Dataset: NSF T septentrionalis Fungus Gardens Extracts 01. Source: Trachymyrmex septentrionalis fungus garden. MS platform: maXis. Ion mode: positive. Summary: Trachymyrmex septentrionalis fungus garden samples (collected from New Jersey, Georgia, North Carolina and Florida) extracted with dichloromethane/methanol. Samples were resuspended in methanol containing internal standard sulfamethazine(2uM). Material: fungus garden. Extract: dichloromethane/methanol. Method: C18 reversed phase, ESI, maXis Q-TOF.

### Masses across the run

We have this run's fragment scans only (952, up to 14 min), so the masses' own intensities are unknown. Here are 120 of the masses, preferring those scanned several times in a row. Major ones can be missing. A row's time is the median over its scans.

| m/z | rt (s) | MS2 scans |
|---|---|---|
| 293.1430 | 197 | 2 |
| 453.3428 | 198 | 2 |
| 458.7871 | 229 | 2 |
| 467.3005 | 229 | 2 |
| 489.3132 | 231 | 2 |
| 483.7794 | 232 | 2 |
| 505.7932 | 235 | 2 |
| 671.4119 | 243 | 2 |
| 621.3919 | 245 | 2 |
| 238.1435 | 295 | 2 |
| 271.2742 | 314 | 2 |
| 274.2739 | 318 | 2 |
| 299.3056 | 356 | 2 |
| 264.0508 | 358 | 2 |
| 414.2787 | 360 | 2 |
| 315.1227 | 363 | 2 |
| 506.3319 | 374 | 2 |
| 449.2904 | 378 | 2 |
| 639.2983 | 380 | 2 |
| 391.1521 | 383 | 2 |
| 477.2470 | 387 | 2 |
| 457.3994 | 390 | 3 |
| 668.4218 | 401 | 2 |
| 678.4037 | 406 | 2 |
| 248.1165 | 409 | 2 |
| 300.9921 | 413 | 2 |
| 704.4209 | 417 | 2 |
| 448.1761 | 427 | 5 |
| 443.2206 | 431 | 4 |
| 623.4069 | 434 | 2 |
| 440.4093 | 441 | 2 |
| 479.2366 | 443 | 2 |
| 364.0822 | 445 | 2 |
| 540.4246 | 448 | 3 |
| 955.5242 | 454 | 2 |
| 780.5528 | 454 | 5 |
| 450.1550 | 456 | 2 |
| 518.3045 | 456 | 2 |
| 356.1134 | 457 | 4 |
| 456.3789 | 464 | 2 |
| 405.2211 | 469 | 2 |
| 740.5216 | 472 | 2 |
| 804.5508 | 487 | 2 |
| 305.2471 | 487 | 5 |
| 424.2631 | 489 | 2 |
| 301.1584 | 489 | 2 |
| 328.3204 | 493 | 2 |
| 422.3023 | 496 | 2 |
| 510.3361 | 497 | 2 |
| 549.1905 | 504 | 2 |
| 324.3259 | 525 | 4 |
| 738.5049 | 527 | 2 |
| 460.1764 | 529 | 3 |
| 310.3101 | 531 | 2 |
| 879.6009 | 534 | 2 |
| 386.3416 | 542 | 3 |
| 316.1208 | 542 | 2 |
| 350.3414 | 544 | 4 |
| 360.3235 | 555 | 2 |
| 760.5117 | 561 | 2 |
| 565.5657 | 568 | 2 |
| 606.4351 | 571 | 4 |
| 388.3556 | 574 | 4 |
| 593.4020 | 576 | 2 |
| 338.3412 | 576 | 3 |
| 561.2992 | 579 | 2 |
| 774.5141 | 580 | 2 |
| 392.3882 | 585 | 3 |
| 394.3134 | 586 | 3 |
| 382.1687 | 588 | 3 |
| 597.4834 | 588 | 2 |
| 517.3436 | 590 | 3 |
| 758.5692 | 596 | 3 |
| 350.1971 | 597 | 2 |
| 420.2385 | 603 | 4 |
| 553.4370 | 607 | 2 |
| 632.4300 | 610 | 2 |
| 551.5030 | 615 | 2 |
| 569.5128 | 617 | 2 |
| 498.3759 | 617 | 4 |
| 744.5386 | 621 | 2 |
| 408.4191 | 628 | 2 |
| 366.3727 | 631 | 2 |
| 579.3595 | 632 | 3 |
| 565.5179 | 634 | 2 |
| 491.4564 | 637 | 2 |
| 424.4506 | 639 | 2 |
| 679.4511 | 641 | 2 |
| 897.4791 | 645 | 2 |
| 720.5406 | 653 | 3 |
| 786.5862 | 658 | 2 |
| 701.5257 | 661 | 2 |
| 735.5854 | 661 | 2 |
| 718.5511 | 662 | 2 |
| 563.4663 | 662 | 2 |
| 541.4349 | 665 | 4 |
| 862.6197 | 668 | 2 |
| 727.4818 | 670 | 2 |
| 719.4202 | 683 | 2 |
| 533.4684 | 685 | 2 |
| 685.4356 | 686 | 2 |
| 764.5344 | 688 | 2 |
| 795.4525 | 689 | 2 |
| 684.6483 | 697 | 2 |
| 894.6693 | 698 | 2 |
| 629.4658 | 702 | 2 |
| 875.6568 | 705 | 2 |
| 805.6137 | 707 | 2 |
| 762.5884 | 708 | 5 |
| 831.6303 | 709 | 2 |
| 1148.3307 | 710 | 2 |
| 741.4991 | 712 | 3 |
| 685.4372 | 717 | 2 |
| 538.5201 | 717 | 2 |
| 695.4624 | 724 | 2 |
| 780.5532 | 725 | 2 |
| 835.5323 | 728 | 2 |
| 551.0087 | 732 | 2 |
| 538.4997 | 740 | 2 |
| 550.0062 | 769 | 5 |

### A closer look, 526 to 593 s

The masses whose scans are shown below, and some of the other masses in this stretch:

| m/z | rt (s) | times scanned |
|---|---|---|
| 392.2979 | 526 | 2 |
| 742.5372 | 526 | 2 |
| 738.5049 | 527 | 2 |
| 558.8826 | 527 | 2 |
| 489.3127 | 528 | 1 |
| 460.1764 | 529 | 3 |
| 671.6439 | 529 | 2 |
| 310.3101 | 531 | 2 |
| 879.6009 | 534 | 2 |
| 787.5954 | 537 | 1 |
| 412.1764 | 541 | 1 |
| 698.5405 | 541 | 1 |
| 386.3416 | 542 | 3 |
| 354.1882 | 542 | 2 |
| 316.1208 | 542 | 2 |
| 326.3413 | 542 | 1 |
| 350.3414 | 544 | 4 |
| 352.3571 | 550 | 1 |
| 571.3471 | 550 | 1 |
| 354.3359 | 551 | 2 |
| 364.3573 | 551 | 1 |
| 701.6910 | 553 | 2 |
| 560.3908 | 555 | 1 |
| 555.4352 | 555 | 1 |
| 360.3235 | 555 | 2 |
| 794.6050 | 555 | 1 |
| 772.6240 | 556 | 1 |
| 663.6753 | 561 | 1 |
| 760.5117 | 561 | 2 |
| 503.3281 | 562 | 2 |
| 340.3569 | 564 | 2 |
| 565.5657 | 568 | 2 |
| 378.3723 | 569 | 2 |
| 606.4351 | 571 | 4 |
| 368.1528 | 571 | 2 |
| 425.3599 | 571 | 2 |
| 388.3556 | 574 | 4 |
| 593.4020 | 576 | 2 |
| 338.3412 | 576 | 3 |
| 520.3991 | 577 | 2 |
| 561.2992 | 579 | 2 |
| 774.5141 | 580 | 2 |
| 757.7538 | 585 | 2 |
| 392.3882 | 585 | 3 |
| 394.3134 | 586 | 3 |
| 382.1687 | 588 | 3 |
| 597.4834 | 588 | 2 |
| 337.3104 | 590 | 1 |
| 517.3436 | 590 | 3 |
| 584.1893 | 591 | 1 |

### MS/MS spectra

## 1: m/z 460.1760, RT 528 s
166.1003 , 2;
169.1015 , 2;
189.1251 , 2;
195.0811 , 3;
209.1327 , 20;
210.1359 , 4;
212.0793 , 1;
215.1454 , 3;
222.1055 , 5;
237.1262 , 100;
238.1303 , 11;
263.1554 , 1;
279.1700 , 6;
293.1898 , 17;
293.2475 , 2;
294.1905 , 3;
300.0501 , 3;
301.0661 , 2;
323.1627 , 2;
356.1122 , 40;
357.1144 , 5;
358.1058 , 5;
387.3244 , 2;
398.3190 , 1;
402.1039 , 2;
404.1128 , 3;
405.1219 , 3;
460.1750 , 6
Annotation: Tentative formulas, best first: C19H30N3O8S+ 0.12. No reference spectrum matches.

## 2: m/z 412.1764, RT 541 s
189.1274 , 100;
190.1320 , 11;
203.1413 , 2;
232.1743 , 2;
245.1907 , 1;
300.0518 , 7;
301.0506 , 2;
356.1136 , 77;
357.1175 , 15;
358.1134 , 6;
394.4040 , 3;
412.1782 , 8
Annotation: Reads as metal adduct ion.

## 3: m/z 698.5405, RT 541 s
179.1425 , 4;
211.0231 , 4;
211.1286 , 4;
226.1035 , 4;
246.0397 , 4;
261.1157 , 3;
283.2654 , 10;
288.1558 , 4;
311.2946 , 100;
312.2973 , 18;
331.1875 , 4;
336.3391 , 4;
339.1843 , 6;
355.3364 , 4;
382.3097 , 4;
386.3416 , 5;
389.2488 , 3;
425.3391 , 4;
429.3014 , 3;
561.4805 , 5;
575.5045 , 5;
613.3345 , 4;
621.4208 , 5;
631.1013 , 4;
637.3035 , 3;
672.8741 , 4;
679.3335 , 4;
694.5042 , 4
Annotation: Ion C36H76NO11+, likely [M+NH4]+ of C36H72O11; structure open.
Ranked candidates for C36H72O11 [M+NH4]+:
- CCCCCCCCCCCCCCCCCC(=O)OCCOCCOCCOCCOCCOCCOCCOCCOCCO, p=38%
- other, p=62%
Peaks:
- 311.2946 = C20H39O2+

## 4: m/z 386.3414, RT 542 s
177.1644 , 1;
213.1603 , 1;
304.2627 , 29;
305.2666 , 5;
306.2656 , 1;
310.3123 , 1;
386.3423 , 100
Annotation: Best ion formula, uncertain: C26H44NO+. A better scan would help confirm this.
Peaks:
- 386.3423 = C26H44NO+ precursor
- 304.2627 = C20H34NO+ loss of C6H10

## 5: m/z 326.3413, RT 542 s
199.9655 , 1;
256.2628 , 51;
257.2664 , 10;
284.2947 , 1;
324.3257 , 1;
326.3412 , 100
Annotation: Ion C21H44NO+, likely [M+H]+ of C21H43NO; structure open.
Ranked candidates for C21H43NO [M+H]+:
- amylamine-C16:0, CCCCCCCCCCCCCCCC(=O)NCCCCC, p=16%
- N-(3-methylbutyl)hexadecanamide, CCCCCCCCCCCCCCCC(=O)NCCC(C)C, p=10%
- CCCCCCCCCCCCCCCC(=O)NCC(C)CC (in silico), p=6%
- other, p=68%
Peaks:
- 326.3412 = C21H44NO+ precursor
- 256.2628 = C16H34NO+ loss of C5H10

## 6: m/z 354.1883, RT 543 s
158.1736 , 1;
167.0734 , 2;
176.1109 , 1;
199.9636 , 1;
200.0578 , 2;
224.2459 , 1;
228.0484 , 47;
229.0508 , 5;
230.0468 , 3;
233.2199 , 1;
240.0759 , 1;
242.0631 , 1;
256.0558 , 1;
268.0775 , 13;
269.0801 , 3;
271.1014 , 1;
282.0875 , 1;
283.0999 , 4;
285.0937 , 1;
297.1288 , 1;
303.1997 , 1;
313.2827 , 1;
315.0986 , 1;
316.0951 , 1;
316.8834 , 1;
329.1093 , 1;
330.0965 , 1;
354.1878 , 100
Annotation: Best ion formula, uncertain: C22H28NOS+.
Peaks:
- 354.1878 = C22H28NOS+ precursor
- 268.0775 = C16H14NOS+ loss of C6H14
- 228.0484 = C13H10NOS+

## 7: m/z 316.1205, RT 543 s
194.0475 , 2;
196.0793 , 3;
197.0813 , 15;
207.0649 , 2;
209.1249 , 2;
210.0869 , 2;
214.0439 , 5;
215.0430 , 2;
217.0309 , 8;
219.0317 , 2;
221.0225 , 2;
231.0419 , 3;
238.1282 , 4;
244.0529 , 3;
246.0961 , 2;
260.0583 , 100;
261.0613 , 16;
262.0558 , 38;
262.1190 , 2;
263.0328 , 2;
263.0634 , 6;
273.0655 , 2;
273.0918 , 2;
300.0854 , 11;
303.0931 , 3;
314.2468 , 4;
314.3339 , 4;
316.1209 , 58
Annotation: Tentatively Bumetrizole, Cc1cc(-n2nc3ccc(Cl)cc3n2)c(O)c(C(C)(C)C)c1 (C17H18ClN3O, [M+H]+). A better scan would help confirm this.
Ranked candidates for C17H18ClN3O [M+H]+:
- Bumetrizole, Cc1cc(-n2nc3ccc(Cl)cc3n2)c(O)c(C(C)(C)C)c1, p=58%
- other, p=42%
Peaks:
- 316.1209 = C17H19ClN3O+ precursor
- 260.0583 = C13H11ClN3O+ loss of C4H8

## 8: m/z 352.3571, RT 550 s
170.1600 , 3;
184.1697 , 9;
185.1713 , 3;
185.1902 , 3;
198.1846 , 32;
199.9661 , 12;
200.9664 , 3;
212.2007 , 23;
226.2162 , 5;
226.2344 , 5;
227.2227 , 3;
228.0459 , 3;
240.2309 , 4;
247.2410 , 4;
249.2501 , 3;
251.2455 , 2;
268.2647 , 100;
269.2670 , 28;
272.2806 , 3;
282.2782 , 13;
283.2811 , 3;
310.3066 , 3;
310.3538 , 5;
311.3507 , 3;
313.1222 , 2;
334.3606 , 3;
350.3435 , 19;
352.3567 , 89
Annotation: Best ion formula, uncertain: C23H46NO+. A better scan would help confirm this.

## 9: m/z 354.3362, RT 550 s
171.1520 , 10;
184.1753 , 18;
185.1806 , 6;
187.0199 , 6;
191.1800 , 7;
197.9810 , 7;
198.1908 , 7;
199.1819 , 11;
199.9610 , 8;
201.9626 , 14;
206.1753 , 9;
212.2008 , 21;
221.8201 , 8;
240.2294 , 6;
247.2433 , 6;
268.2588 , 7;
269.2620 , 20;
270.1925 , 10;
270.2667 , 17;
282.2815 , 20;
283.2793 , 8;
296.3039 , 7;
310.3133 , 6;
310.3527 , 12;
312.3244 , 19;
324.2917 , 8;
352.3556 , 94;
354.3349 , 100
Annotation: Best ion formula, uncertain: C22H44NO2+. Some main peaks are unassigned, so the spectrum may be mixed.

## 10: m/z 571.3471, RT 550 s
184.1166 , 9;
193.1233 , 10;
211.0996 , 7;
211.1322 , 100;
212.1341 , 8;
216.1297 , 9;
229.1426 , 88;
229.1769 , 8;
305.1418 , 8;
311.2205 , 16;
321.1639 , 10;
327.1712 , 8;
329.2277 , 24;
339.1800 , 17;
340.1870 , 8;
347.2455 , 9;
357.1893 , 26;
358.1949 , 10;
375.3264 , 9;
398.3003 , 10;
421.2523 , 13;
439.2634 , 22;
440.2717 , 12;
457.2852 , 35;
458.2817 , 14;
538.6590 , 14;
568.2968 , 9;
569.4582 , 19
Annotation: Best ion formula, uncertain: C30H51O10+.
Peaks:
- 375.3264 = C25H43O2+
- 357.1893 = C18H29O7+
- 339.1800 = C18H27O6+
- 311.2205 = C18H31O4+
- 229.1426 = C12H21O4+
- 211.1322 = C12H19O3+

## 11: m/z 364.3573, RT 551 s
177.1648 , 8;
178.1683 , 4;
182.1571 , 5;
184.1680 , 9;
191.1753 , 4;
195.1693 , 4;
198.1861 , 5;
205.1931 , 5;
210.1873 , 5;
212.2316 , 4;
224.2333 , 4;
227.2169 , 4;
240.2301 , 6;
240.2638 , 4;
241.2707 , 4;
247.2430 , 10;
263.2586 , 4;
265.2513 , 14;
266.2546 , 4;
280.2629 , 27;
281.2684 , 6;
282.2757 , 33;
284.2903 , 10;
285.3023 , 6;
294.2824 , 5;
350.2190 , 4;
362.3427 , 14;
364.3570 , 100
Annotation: Best ion formula, uncertain: C24H46NO+.

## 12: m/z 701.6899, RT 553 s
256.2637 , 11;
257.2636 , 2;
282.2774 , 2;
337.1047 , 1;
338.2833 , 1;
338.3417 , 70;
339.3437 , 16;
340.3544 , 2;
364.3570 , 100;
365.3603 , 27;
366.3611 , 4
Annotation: Tentative formulas, best first: C46H89N2O2+ 0.55. If C46H89N2O2+: fragments: 364.3570 C24H46NO+, 338.3417 C22H44NO+, 256.2637 C16H34NO+. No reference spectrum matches.

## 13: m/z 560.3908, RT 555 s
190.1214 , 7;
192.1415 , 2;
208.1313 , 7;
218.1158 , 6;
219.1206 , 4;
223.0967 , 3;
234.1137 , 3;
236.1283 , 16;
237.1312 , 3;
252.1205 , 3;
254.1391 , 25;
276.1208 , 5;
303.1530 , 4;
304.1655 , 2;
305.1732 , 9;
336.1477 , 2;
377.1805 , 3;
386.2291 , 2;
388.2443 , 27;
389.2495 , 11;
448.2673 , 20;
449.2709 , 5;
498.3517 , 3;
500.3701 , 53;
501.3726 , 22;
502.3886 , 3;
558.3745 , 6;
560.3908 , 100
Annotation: Ion C31H55NNaO6+, likely [M+Na]+ of C31H55NO6; structure open.
Peaks:
- 560.3908 = C31H55NNaO6+ precursor
- 500.3701 = C29H51NNaO4+ loss of C2H4O2
- 448.2673 = C23H39NNaO6+
- 388.2443 = C21H35NNaO4+
- 386.2291 = C21H33NNaO4+
- 276.1208 = C13H19NNaO4+
- 254.1391 = C13H20NO4+
- 252.1205 = C11H19NNaO4+
- 236.1283 = C13H18NO3+
- 223.0967 = C12H15O4+
- 218.1158 = C11H17NNaO2+
- 208.1313 = C10H19NNaO2+

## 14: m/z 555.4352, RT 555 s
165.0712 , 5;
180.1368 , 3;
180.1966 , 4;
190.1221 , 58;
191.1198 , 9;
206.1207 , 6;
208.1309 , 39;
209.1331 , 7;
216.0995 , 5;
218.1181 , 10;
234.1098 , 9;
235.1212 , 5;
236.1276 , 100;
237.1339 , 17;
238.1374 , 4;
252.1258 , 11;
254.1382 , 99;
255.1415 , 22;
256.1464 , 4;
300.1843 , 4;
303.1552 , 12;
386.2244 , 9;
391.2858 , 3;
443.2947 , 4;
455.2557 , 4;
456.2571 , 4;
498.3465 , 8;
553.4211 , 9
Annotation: Elutes with scan 13, and the two masses fit one molecule, C31H55NO6, as [M+Na]+ there and [M+NH4]+ here. The ion is then C31H59N2O6+.
Peaks:
- 303.1552 = C13H23N2O6+
- 254.1382 = C13H20NO4+
- 236.1276 = C13H18NO3+
- 218.1181 = C13H16NO2+
- 190.1221 = C12H16NO+

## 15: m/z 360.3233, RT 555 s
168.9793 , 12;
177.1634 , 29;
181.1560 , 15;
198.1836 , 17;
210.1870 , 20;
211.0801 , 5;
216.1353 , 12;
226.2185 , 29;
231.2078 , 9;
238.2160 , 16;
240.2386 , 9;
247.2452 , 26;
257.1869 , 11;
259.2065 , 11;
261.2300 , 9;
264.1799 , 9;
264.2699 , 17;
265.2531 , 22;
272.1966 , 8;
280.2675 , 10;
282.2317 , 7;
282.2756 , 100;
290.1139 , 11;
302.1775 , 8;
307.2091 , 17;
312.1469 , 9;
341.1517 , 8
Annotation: Ion formula C22H43NNaO+; adduct and structure open. This ion alone may not settle the call.

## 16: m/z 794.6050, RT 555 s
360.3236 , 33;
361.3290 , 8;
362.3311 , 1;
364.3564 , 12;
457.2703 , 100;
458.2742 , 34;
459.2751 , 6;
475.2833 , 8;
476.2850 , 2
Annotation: Best ion formula, uncertain: C46H85NO7P+. This ion alone may not settle the call.
Peaks:
- 475.2833 = C24H44O7P+
- 457.2703 = C24H42O6P+
- 364.3564 = C24H46NO+

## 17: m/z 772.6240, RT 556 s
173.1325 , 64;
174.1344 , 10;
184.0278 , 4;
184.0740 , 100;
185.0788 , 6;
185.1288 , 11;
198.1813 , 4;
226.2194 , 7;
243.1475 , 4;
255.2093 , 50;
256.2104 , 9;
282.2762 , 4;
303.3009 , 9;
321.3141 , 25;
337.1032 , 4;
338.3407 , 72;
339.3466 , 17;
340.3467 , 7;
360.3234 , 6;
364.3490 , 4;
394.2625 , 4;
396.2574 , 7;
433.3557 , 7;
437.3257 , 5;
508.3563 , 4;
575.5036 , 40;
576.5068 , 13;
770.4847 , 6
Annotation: [M+H]+ of PC O-36:2, C44H86NO7P (rule-based lipid annotation).
Peaks:
- 575.5036 = C37H67O4+
- 338.3407 = C22H44NO+
- 321.3141 = C22H41O+
- 255.2093 = C19H27+
- 184.0740 = C5H15NO4P+
- 173.1325 = C13H17+

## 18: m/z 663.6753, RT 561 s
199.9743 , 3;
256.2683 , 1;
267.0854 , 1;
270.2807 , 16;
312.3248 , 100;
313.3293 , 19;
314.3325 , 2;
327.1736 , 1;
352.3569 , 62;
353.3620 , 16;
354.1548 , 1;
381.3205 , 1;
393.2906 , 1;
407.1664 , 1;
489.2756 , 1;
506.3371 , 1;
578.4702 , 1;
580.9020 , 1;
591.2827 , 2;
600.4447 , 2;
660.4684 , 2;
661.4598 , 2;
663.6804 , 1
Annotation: Tentative formulas, best first: C43H87N2O2+ 0.32. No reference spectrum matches.

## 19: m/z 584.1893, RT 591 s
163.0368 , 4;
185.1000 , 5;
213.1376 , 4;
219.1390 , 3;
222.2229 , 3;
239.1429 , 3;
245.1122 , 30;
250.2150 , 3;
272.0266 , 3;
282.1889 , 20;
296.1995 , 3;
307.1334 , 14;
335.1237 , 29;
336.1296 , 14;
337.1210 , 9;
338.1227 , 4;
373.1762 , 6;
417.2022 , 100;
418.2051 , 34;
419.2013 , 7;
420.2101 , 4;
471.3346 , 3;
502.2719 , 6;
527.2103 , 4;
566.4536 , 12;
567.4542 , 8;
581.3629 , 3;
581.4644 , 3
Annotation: Tentative formulas, best first: C25H34N3O11S+ 0.12. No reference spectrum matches.

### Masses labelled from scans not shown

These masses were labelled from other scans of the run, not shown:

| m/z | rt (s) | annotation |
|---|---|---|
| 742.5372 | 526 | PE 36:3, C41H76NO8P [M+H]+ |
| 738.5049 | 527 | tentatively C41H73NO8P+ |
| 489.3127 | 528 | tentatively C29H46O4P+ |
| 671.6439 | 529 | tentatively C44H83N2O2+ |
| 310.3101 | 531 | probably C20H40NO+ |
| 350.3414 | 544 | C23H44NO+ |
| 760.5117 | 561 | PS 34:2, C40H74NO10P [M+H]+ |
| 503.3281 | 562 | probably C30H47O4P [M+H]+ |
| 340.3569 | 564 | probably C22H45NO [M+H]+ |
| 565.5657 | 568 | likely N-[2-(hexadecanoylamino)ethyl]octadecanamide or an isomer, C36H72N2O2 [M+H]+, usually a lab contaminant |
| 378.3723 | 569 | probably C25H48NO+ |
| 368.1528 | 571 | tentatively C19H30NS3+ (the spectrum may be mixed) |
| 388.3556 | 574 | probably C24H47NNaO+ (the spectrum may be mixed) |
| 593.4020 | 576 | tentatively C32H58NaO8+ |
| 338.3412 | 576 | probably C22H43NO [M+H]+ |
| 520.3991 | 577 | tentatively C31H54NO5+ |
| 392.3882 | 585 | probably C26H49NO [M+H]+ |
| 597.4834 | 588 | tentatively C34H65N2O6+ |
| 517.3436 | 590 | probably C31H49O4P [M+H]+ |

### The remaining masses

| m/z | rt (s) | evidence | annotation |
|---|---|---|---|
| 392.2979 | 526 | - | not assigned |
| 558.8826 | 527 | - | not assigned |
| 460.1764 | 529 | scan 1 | not assigned |
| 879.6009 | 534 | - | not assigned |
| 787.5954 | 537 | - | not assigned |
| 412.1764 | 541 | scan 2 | probably a metal adduct ion |
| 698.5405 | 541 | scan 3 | probably C36H72O11 [M+NH4]+ |
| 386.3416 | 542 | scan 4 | tentatively C26H44NO+ |
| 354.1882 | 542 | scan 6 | tentatively C22H28NOS+ |
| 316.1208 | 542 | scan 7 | tentatively Bumetrizole, C17H18ClN3O [M+H]+, usually a lab contaminant |
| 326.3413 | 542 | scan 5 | probably C21H43NO [M+H]+ |
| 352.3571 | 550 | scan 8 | tentatively C23H46NO+ |
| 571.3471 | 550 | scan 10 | tentatively C30H51O10+ |
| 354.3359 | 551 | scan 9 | tentatively C22H44NO2+ (the spectrum may be mixed) |
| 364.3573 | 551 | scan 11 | tentatively C24H46NO+ |
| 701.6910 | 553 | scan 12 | not assigned |
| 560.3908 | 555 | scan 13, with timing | probably [M+Na]+ of the molecule that gives 555.4352 (C31H55NO6) |
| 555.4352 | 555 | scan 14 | probably C31H55NO6 [M+NH4]+ |
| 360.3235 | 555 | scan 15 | probably C22H43NNaO+ |
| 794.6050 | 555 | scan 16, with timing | tentatively C46H85NO7P+, though it may just be [M+Na]+ of the molecule that gives 772.6240 (PC O-36:2) |
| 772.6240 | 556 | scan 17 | PC O-36:2, C44H86NO7P [M+H]+ |
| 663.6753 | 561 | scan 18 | not assigned |
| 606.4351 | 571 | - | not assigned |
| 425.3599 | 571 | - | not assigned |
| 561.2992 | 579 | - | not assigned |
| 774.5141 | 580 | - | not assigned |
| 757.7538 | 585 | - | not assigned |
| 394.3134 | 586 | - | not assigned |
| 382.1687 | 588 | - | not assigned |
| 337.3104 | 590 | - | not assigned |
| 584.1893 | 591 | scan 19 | not assigned |

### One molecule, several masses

- At 555 s, 2 masses probably come from one molecule, C31H55NO6: 555.4352 [M+NH4]+ and 560.3908 [M+Na]+.